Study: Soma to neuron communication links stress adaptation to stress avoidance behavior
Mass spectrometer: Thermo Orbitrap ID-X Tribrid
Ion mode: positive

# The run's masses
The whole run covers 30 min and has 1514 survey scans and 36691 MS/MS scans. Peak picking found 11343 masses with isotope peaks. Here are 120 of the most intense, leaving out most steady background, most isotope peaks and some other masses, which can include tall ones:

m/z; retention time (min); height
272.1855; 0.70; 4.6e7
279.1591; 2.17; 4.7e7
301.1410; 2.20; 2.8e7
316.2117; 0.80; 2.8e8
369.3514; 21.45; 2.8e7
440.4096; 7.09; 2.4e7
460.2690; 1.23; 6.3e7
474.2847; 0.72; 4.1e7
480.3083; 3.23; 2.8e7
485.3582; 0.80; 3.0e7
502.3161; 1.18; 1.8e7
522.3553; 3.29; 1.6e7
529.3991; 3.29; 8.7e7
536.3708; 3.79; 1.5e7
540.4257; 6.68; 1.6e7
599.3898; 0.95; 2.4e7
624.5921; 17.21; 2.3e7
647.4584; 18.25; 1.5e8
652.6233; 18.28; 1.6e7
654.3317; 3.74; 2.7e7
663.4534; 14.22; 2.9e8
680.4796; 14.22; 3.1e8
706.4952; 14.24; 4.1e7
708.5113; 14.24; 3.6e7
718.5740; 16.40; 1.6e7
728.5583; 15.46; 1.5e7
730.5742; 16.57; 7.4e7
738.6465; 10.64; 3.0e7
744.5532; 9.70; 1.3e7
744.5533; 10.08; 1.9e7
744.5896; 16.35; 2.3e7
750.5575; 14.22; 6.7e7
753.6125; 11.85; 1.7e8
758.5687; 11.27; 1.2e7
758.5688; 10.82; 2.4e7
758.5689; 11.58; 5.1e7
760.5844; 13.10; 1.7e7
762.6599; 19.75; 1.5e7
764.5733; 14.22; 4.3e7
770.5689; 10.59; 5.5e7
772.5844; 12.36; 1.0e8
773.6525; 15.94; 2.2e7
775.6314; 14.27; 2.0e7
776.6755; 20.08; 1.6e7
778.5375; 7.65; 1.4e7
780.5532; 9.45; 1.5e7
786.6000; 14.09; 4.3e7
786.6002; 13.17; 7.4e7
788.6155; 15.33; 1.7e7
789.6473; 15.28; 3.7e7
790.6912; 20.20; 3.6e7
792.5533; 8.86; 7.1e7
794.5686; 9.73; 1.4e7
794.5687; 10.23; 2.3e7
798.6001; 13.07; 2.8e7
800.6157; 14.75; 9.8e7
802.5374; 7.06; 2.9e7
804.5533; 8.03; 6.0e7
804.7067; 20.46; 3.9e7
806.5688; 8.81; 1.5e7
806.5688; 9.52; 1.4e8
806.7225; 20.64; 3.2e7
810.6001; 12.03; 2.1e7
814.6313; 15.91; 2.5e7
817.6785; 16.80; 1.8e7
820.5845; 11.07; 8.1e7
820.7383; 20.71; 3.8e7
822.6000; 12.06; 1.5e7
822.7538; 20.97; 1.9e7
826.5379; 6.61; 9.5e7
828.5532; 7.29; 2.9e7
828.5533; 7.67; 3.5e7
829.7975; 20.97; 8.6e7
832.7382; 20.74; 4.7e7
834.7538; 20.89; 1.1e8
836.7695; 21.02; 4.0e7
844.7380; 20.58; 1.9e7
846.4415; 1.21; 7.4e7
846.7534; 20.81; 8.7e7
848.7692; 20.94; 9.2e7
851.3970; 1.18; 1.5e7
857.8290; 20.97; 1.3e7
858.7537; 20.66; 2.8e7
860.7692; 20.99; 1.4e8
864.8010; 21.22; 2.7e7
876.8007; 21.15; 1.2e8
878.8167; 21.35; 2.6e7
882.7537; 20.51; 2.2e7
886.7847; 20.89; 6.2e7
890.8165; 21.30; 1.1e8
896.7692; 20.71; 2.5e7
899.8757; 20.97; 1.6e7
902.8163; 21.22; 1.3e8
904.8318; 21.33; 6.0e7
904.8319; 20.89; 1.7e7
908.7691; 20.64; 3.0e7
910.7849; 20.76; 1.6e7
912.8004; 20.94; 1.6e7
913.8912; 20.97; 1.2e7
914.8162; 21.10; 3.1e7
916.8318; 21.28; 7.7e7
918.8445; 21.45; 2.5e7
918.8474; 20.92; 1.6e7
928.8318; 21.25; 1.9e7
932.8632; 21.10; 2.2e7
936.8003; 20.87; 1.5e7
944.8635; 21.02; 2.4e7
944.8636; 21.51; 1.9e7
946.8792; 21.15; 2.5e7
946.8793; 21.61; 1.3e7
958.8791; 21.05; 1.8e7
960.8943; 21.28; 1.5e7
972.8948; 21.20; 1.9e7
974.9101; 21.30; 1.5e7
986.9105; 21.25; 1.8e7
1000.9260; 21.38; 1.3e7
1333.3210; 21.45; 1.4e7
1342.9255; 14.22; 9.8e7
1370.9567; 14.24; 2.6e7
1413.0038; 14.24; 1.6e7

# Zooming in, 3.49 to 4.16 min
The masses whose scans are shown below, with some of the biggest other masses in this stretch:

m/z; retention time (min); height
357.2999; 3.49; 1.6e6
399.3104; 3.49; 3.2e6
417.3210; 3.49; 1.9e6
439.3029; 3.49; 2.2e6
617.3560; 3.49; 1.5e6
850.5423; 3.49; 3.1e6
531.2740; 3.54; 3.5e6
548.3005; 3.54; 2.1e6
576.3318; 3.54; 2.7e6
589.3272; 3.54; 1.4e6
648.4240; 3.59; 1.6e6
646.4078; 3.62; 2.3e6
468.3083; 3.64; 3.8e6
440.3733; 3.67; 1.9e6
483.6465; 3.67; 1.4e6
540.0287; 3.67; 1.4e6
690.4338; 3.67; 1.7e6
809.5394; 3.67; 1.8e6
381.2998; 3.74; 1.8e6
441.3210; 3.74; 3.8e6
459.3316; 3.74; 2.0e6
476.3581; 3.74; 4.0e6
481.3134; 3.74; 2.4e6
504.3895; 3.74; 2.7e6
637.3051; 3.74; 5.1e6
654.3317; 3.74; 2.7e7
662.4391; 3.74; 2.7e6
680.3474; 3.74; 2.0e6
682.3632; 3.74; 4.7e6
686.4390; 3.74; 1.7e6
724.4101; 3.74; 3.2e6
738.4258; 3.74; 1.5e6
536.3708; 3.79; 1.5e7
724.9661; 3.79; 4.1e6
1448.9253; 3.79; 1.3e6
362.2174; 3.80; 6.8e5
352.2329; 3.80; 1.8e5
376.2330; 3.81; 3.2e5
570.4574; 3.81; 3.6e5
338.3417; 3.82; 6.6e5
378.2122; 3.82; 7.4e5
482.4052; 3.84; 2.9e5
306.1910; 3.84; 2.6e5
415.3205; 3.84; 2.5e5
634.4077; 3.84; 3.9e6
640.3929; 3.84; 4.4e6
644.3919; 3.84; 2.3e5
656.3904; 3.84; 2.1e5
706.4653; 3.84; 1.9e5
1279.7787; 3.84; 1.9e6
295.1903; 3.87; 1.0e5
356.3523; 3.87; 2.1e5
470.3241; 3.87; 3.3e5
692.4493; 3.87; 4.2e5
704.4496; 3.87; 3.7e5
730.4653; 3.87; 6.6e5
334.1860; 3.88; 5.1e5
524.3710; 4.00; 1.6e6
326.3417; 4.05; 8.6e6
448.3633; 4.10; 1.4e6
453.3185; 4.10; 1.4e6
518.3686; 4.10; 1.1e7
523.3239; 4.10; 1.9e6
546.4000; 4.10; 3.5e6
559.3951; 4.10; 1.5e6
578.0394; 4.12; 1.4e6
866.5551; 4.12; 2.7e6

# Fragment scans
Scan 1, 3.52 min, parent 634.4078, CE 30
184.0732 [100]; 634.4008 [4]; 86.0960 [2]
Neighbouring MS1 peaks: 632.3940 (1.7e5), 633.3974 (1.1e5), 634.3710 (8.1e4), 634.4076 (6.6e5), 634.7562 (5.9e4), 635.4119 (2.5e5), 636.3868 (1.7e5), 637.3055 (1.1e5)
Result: Probably PS 26:0, C32H62NO10P, as [M+H-H2O]+. Confidence 0.72.
Annotated peaks:
- m/z 184.0732 C5H15NO4P+
- m/z 634.4008 C32H61NO9P+ (precursor)

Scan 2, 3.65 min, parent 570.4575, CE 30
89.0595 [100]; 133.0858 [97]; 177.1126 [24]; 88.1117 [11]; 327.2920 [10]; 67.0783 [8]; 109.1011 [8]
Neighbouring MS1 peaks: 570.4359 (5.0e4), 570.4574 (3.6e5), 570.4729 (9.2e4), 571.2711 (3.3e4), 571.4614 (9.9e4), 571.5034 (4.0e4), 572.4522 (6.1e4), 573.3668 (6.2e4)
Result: C29H64NO9+; most likely C29H60O9 as [M+NH4]+. No structure assigned. Confidence 0.93. Class: Organooxygen compounds.
Candidates for C29H60O9 [M+NH4]+, with the chance of each:
- CCCCCCCCCCCC(C)OCCOCCOCCOCCOCCOCCOCCOCCO (26%)
- CCCCCCCCCCCCCOCCOCCOCCOCCOCCOCCOCCOCCO (14%)
- CCCCCCCCCCC(CC)OCCOCCOCCOCCOCCOCCOCCOCCO (in silico) (4%)
- CCCCCCC(CCCCCC)OCCOCCOCCOCCOCCOCCOCCOCCO (in silico) (3%)
- none of these (53%)
Annotated peaks:
- m/z 89.0595 C4H9O2+
- m/z 109.1011 C8H13+
- m/z 133.0858 C6H13O3+
- m/z 177.1126 C8H17O4+

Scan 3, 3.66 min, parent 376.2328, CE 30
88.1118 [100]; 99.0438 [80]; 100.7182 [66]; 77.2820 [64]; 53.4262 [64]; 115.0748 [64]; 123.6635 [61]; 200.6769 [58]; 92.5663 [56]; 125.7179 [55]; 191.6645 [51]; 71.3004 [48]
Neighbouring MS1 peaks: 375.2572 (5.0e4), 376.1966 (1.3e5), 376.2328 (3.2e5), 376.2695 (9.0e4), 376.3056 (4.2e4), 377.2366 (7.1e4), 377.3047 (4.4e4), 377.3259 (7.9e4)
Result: Best ion formula, uncertain: C18H34NO7+. A better scan would help confirm this. Much of the strong signal is not assigned to this ion.

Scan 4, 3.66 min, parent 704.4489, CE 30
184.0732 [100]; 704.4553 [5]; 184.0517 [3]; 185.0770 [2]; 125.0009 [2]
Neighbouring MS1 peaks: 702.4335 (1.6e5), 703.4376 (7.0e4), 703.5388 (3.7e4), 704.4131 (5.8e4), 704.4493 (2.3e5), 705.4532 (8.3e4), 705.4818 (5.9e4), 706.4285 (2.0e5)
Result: A weak lead: PC 28:3;O2, C36H66NO10P, [M+H]+. Confidence 0.64.
Annotated peaks:
- m/z 184.0732 C5H15NO4P+
- m/z 704.4553 C36H67NO10P+ (precursor)

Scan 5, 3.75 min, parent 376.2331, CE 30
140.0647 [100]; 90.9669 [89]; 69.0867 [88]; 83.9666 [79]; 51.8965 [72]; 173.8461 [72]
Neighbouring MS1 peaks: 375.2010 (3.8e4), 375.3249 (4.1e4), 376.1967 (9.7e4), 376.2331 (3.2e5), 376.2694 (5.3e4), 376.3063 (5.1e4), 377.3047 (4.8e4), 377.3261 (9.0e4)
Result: Best ion formula, uncertain: C18H34NO7+. A better scan would help confirm this. Much of the strong signal is not assigned to this ion.

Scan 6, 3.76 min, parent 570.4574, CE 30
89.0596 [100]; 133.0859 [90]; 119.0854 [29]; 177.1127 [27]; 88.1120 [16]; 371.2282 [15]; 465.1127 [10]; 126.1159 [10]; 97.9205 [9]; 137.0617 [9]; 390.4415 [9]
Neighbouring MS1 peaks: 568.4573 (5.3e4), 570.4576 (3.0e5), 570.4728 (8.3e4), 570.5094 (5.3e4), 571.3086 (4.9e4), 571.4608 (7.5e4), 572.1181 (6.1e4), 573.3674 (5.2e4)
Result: C29H64NO9+; most likely C29H60O9 as [M+NH4]+. No structure assigned. Confidence 0.92. Class: Organooxygen compounds.
Candidates for C29H60O9 [M+NH4]+, with the chance of each:
- CCCCCCCCCCCC(C)OCCOCCOCCOCCOCCOCCOCCOCCO (26%)
- CCCCCCCCCCCCCOCCOCCOCCOCCOCCOCCOCCOCCO (14%)
- CCCCCCCCCCC(CC)OCCOCCOCCOCCOCCOCCOCCOCCO (in silico) (4%)
- CCCCCCC(CCCCCC)OCCOCCOCCOCCOCCOCCOCCOCCO (in silico) (3%)
- none of these (53%)
Annotated peaks:
- m/z 89.0596 C4H9O2+
- m/z 119.0854 C9H11+
- m/z 133.0859 C6H13O3+
- m/z 177.1127 C8H17O4+

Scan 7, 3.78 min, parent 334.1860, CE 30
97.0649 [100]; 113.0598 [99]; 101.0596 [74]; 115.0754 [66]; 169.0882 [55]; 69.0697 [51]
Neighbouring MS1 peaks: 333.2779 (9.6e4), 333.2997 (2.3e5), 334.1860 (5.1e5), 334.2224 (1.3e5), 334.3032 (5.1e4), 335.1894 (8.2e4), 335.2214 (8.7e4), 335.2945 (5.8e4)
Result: Composition C15H28NO7+; not identified further. Confidence 0.97.
Annotated peaks:
- m/z 69.0697 C5H9+
- m/z 97.0649 C6H9O+
- m/z 101.0596 C5H9O2+
- m/z 113.0598 C6H9O2+
- m/z 115.0754 C6H11O2+
- m/z 169.0882 C12H11N+•

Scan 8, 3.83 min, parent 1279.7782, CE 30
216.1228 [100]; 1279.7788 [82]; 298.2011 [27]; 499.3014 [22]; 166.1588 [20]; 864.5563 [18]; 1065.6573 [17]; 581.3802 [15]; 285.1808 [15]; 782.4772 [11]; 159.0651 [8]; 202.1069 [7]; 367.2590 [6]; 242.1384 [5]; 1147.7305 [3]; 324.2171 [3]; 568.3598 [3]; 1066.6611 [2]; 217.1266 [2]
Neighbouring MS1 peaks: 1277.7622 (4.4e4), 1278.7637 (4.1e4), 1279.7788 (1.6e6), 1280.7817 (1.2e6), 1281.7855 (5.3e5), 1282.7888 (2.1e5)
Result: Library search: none. Formula: undetermined. Low-mass fragments fit 166.1588 C11H20N+, 159.0651 C7H11O4+.

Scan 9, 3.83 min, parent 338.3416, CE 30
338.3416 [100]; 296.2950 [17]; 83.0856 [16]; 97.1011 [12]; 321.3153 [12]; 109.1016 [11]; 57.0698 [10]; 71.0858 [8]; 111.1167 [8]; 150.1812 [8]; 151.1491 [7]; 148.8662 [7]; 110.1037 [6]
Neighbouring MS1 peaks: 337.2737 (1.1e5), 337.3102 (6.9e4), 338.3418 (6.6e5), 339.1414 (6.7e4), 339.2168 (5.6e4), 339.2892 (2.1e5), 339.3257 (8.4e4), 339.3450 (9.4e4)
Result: A weak lead: FA 22:1 amide, C22H43NO, [M+H]+. Confidence 0.52.
Annotated peaks:
- m/z 57.0698 C4H9+
- m/z 71.0858 C5H11+
- m/z 83.0856 C6H11+
- m/z 97.1011 C7H13+
- m/z 109.1016 C8H13+
- m/z 111.1167 C8H15+
- m/z 296.2950 C19H38NO+ loss of C3H6
- m/z 321.3153 C22H41O+ loss of NH3
- m/z 338.3416 C22H44NO+ (precursor)

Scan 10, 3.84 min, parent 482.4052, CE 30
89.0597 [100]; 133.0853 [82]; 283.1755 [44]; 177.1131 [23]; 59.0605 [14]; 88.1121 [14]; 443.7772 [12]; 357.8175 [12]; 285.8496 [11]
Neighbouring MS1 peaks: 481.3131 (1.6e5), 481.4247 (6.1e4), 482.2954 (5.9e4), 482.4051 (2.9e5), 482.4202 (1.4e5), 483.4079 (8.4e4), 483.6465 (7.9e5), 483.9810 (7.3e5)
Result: C25H56NO7+; most likely C25H52O7 as [M+NH4]+. No structure assigned. Confidence 0.92. Class: Organooxygen compounds.
Candidates for C25H52O7 [M+NH4]+, with the chance of each:
- CCCCCCCCCCCCCOCCOCCOCCOCCOCCOCCO (28%)
- CCCCCCCCCCCC(C)OCCOCCOCCOCCOCCOCCO (in silico) (6%)
- none of these (66%)
Annotated peaks:
- m/z 283.1755 C12H27O7+ loss of C13H29N

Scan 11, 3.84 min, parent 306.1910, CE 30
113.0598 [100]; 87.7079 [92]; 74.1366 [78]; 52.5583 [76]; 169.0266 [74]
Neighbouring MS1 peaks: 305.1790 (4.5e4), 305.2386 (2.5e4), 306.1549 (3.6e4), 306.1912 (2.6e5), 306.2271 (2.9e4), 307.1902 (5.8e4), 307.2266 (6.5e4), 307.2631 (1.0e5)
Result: Composition C14H28NO6+; not identified further. A better scan would help confirm this. Much of the strong signal is not assigned to this ion.

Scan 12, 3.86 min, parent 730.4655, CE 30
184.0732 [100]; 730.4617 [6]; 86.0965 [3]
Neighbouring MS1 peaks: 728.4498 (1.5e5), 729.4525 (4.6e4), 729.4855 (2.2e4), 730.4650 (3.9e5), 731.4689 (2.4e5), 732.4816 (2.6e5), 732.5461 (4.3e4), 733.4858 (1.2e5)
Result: C38H69NO10P+; most likely C38H68NO10P as [M+H]+. No structure assigned. Confidence 0.84. Class: Glycerophospholipids.
Annotated peaks:
- m/z 184.0732 C5H15NO4P+
- m/z 730.4617 C38H69NO10P+ (precursor)

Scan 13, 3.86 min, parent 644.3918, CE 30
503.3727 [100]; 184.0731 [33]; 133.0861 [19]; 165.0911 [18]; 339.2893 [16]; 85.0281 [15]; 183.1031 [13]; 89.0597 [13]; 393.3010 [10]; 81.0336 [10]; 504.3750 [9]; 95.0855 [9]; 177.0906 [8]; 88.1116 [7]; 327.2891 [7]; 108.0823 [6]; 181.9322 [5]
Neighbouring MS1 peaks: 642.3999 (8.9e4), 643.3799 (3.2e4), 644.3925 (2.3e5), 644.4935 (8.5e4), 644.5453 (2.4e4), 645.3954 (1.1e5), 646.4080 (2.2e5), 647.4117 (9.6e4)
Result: Best ion formula, uncertain: C33H59NO9P+. Confidence 0.80.
Annotated peaks:
- m/z 81.0336 C5H5O+
- m/z 85.0281 C4H5O2+
- m/z 88.1116 C5H14N+
- m/z 95.0855 C7H11+
- m/z 165.0911 C10H13O2+
- m/z 177.0906 C11H13O2+
- m/z 183.1031 C13H13N+•
- m/z 184.0731 C5H15NO4P+
- m/z 327.2891 C20H39O3+
- m/z 339.2893 C21H39O3+
- m/z 503.3727 C31H51O5+ loss of C2H8NO4P

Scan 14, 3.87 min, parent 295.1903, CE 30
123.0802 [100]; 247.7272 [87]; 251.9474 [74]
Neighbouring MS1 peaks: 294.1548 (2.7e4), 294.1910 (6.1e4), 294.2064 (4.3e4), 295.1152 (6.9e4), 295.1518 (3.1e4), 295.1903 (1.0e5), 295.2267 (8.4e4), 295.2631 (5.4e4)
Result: Composition C17H27O4+; not identified further. A better scan would help confirm this. The spectrum may be mixed.

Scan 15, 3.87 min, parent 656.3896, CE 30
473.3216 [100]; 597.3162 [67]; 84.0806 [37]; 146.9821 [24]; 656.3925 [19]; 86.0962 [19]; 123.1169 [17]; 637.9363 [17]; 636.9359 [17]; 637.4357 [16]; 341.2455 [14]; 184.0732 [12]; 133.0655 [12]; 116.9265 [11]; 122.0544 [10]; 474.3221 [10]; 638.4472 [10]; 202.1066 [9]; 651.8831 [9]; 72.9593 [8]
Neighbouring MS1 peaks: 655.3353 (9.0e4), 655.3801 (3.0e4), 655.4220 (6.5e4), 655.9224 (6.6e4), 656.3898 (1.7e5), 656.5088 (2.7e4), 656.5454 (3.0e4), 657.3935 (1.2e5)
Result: A weak lead: PC 24:2;O, C32H60NO9P, [M+Na]+. Confidence 0.57.
Annotated peaks:
- m/z 84.0806 C5H10N+
- m/z 86.0962 C5H12N+
- m/z 123.1169 C9H15+
- m/z 133.0655 C9H9O+
- m/z 146.9821 C2H5NaO4P+
- m/z 202.1066 C9H16NO4+
- m/z 597.3162 C29H51NaO9P+ loss of C3H9N
- m/z 656.3925 C32H60NNaO9P+ (precursor)

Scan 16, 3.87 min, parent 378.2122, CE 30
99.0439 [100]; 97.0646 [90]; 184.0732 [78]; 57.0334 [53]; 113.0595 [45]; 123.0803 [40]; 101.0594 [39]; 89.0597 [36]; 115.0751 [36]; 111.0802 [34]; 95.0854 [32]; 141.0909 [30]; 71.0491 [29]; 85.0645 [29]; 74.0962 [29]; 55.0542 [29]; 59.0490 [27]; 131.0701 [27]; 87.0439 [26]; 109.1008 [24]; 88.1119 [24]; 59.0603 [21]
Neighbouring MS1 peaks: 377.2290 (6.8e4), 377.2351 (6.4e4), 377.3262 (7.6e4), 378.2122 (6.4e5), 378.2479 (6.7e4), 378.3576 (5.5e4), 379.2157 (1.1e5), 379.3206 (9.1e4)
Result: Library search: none. Formula: undetermined. Low-mass fragments fit 141.0909 C8H13O2+, 131.0701 C6H11O3+, 123.0803 C8H11O+, 115.0751 C6H11O2+, 113.0595 C6H9O2+, 111.0802 C7H11O+, 109.1008 C8H13+, 101.0594 C5H9O2+, 99.0439 C5H7O2+, 97.0646 C6H9O+, 95.0854 C7H11+, 89.0597 C4H9O2+, 88.1119 C5H14N+, 87.0439 C4H7O2+, 85.0645 C5H9O+, 74.0962 C4H12N+, 71.0491 C4H7O+, 59.0603 C2H7N2+, 59.0490 C3H7O+, 57.0334 C3H5O+, 55.0542 C4H7+. Commonly read as 89.0597 (polyethylene glycol unit), though other structures fit.

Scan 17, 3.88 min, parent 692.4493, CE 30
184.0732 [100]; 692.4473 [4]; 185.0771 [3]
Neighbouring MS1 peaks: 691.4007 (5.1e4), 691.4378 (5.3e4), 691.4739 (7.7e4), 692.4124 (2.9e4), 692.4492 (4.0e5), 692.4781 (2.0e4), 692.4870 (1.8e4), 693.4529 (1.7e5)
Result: Best ion formula, uncertain: C35H67NO10P+. Another ion of the same compound would help confirm this. Confidence 0.78.
Annotated peaks:
- m/z 184.0732 C5H15NO4P+
- m/z 692.4473 C35H67NO10P+ (precursor)

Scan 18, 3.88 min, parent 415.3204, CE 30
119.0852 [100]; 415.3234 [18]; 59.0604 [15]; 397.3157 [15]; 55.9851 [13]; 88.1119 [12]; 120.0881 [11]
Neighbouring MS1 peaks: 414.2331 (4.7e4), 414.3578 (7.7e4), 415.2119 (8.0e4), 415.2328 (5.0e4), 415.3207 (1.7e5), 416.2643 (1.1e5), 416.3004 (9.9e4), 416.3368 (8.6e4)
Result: Best ion formula, uncertain: C27H43O3+. Confidence 0.89. Class: Steroids and steroid derivatives. A better scan would help confirm this. The spectrum may be mixed.
Candidates, with the chance of each:
- 5alpha,9alpha-epidioxy-cholesta-6,8(14)-dien-3beta-ol, CC(C)CCCC(C)C1CCC2=C3C=CC45CC(O)CCC4(C)C3(CCC21C)OO5 as [M+H]+ (26%)
- Calcitetrol, C=C1C(=CC=C2CCCC3(C)C2CCC3C(C)CCC(O)C(C)(C)O)CC(O)CC1O as [M+H-H2O]+ (3%)
- none of these (71%)
Annotated peaks:
- m/z 119.0852 C9H11+
- m/z 415.3234 C27H43O3+ (precursor)

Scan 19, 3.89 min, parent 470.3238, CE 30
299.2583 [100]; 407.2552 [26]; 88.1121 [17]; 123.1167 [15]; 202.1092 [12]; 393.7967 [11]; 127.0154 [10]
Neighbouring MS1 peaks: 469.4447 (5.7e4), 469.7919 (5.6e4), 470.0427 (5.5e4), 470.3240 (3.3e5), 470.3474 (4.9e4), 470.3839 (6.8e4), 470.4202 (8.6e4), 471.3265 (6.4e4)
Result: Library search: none. Ranked ion formulas (unconfirmed): C22H49NO7P+ 0.75. If C22H49NO7P+: assigned product ions: 407.2552 C20H40O6P+, 299.2583 C18H35O3+, 127.0154 C2H8O4P+, 123.1167 C9H15+, 88.1121 C5H14N+. The spectrum may be mixed.

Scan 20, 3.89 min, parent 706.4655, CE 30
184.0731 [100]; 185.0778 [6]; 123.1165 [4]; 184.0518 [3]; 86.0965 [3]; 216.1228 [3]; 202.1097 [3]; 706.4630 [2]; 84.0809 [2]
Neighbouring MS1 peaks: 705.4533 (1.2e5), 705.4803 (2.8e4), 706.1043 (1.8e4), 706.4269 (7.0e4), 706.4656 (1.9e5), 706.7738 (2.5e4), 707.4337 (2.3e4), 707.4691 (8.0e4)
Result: Composition C36H69NO10P+; not identified further. Confidence 0.98. Class: Glycerophospholipids.
Annotated peaks:
- m/z 184.0731 C5H15NO4P+
- m/z 706.4630 C36H69NO10P+ (precursor)

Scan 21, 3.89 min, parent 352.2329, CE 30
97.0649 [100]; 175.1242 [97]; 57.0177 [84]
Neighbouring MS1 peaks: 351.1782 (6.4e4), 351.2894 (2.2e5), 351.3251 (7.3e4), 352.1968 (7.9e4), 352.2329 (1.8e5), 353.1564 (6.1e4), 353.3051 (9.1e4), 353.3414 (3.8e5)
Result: Composition C16H34NO7+; not identified further. A better scan would help confirm this. Much of the strong signal is not assigned to this ion. The spectrum may be mixed.

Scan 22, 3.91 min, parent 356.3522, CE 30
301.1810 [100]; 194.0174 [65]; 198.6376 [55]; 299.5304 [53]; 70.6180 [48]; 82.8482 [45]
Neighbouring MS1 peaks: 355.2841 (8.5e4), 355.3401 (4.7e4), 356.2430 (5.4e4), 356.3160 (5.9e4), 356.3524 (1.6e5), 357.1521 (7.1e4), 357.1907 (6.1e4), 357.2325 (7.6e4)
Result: Best ion formula, uncertain: C22H46NO2+. A better scan would help confirm this. Much of the strong signal is not assigned to this ion. The spectrum may be mixed.

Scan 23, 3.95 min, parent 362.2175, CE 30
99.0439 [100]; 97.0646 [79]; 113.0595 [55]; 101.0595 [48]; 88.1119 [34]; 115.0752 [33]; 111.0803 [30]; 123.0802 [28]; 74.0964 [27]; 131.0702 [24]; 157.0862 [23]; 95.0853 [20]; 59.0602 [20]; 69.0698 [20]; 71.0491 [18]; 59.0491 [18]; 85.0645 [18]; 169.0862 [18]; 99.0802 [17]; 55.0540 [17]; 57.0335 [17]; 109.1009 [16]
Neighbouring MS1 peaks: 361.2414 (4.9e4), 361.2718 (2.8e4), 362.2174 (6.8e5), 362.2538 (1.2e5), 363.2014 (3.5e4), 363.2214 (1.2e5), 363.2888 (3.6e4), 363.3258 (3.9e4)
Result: Composition C17H32NO7+; not identified further. Confidence 0.98.
Annotated peaks:
- m/z 55.0540 C4H7+
- m/z 57.0335 C3H5O+
- m/z 59.0491 C3H7O+
- m/z 69.0698 C5H9+
- m/z 71.0491 C4H7O+
- m/z 85.0645 C5H9O+
- m/z 95.0853 C7H11+
- m/z 97.0646 C6H9O+
- m/z 99.0439 C5H7O2+
- m/z 99.0802 C6H11O+
- m/z 101.0595 C5H9O2+
- m/z 109.1009 C8H13+
- m/z 111.0803 C7H11O+
- m/z 113.0595 C6H9O2+
- m/z 115.0752 C6H11O2+
- m/z 123.0802 C8H11O+
- m/z 131.0702 C6H11O3+
- m/z 157.0862 C8H13O3+
- m/z 169.0862 C9H13O3+ loss of C8H19NO4

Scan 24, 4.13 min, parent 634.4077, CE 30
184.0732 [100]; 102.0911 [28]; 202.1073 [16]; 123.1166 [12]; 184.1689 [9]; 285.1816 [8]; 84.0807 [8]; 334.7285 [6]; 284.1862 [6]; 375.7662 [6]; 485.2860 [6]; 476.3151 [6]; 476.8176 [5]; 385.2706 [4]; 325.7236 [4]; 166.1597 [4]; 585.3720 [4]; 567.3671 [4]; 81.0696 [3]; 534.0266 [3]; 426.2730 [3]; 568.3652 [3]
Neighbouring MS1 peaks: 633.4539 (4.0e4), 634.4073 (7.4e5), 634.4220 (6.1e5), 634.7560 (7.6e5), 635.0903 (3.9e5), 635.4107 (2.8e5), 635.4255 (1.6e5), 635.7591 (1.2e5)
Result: This mass peaks at the same time as that of scan 15, and together they fit one molecule, C32H60NO9P, as [M+Na]+ there and [M+H]+ here. That would make the ion C32H61NO9P+.
Annotated peaks:
- m/z 84.0807 C5H10N+
- m/z 102.0911 C5H12NO+
- m/z 123.1166 C9H15+
- m/z 184.0732 C5H15NO4P+
- m/z 184.1689 C11H22NO+
- m/z 202.1073 C9H16NO4+
- m/z 285.1816 C12H30O5P+
- m/z 385.2706 C18H42O6P+
- m/z 485.2860 C22H46O9P+ loss of C10H15N

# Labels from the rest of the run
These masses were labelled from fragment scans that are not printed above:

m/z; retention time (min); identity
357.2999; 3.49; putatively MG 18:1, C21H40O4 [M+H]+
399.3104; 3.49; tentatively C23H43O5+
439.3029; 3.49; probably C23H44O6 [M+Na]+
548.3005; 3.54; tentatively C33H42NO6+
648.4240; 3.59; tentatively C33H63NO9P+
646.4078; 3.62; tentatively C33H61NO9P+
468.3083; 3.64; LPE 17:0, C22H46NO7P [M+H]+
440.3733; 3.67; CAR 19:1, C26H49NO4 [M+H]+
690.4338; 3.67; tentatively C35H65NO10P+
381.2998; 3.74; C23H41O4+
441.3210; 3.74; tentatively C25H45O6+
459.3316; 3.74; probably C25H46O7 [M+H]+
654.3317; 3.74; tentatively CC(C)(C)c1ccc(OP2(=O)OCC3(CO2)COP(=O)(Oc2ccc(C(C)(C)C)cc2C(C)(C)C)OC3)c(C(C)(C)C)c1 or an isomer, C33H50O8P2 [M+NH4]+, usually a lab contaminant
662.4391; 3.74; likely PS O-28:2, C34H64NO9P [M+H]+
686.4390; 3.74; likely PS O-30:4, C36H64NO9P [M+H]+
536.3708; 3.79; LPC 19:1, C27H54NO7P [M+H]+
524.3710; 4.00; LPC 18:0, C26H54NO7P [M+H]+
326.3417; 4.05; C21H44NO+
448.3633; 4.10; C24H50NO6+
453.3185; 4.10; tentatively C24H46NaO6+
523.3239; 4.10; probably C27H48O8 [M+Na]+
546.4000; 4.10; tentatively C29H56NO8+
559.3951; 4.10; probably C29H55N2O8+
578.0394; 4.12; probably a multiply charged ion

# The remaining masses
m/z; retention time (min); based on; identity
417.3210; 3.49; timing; probably [M+H]+ of the molecule that gives 439.3029 (C23H44O6)
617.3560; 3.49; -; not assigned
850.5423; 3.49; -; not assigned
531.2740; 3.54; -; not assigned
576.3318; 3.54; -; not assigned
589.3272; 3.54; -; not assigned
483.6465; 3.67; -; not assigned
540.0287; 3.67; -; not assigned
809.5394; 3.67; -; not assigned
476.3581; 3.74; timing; probably [M+NH4]+ of the molecule that gives 459.3316 (C25H46O7)
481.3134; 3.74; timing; probably [M+Na]+ of the molecule that gives 459.3316 (C25H46O7)
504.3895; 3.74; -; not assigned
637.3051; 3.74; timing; probably [M+H]+ of the molecule that gives 654.3317 (C33H50O8P2), usually a lab contaminant
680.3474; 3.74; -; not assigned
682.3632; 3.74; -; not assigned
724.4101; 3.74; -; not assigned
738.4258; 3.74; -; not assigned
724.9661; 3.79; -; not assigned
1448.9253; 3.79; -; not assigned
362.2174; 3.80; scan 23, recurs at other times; C17H32NO7+ (perhaps background, or a peak's tail)
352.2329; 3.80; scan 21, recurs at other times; probably C16H34NO7+ (the spectrum may be mixed) (perhaps background, or a peak's tail)
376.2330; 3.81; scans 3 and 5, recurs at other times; tentatively C18H34NO7+ (the spectrum may be mixed) (perhaps background, or a peak's tail)
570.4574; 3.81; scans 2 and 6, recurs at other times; probably C29H60O9 [M+NH4]+ (perhaps background, or a peak's tail)
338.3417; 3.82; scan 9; tentatively FA 22:1 amide, C22H43NO [M+H]+, usually a lab contaminant
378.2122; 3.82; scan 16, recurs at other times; not assigned (perhaps background, or a peak's tail)
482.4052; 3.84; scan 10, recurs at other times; probably C25H52O7 [M+NH4]+ (perhaps background, or a peak's tail)
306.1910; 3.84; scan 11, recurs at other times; probably C14H28NO6+ (the spectrum may be mixed) (perhaps background, or a peak's tail)
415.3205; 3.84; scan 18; tentatively C27H43O3+ (the spectrum may be mixed)
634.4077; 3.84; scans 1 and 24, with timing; likely PS 26:0, C32H62NO10P [M+H-H2O]+, though it may just be [M+H]+ of the molecule that gives 656.3904 (tentatively PC 24:2;O)
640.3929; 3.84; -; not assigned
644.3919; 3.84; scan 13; tentatively C33H59NO9P+
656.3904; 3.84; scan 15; tentatively PC 24:2;O, C32H60NO9P [M+Na]+
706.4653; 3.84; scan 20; C36H69NO10P+
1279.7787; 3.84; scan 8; not assigned
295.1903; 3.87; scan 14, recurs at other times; probably C17H27O4+ (the spectrum may be mixed) (perhaps background, or a peak's tail)
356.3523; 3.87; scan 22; tentatively C22H46NO2+ (the spectrum may be mixed)
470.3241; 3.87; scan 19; not assigned
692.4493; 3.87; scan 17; tentatively C35H67NO10P+
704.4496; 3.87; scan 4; tentatively PC 28:3;O2, C36H66NO10P [M+H]+
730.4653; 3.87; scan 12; probably C38H68NO10P [M+H]+
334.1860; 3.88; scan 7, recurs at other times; C15H28NO7+ (perhaps background, or a peak's tail)
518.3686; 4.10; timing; probably [M+NH4]+ of the molecule that gives 523.3239 (C27H48O8)
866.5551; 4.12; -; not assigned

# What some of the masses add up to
- At 3.49 min, 2 masses probably come from one molecule, C23H44O6: 439.3029 [M+Na]+ and 417.3210 [M+H]+.
- At 3.74 min, 2 masses probably come from one molecule, tentatively CC(C)(C)c1ccc(OP2(=O)OCC3(CO2)COP(=O)(Oc2ccc(C(C)(C)C)cc2C(C)(C)C)OC3)c(C(C)(C)C)c1 or an isomer (C33H50O8P2), usually a lab contaminant: 654.3317 [M+NH4]+ and 637.3051 [M+H]+.
- At 3.74 min, 3 masses probably come from one molecule, C25H46O7: 459.3316 [M+H]+, 481.3134 [M+Na]+ and 476.3581 [M+NH4]+.
- At 4.10 min, 2 masses probably come from one molecule, C27H48O8: 523.3239 [M+Na]+ and 518.3686 [M+NH4]+.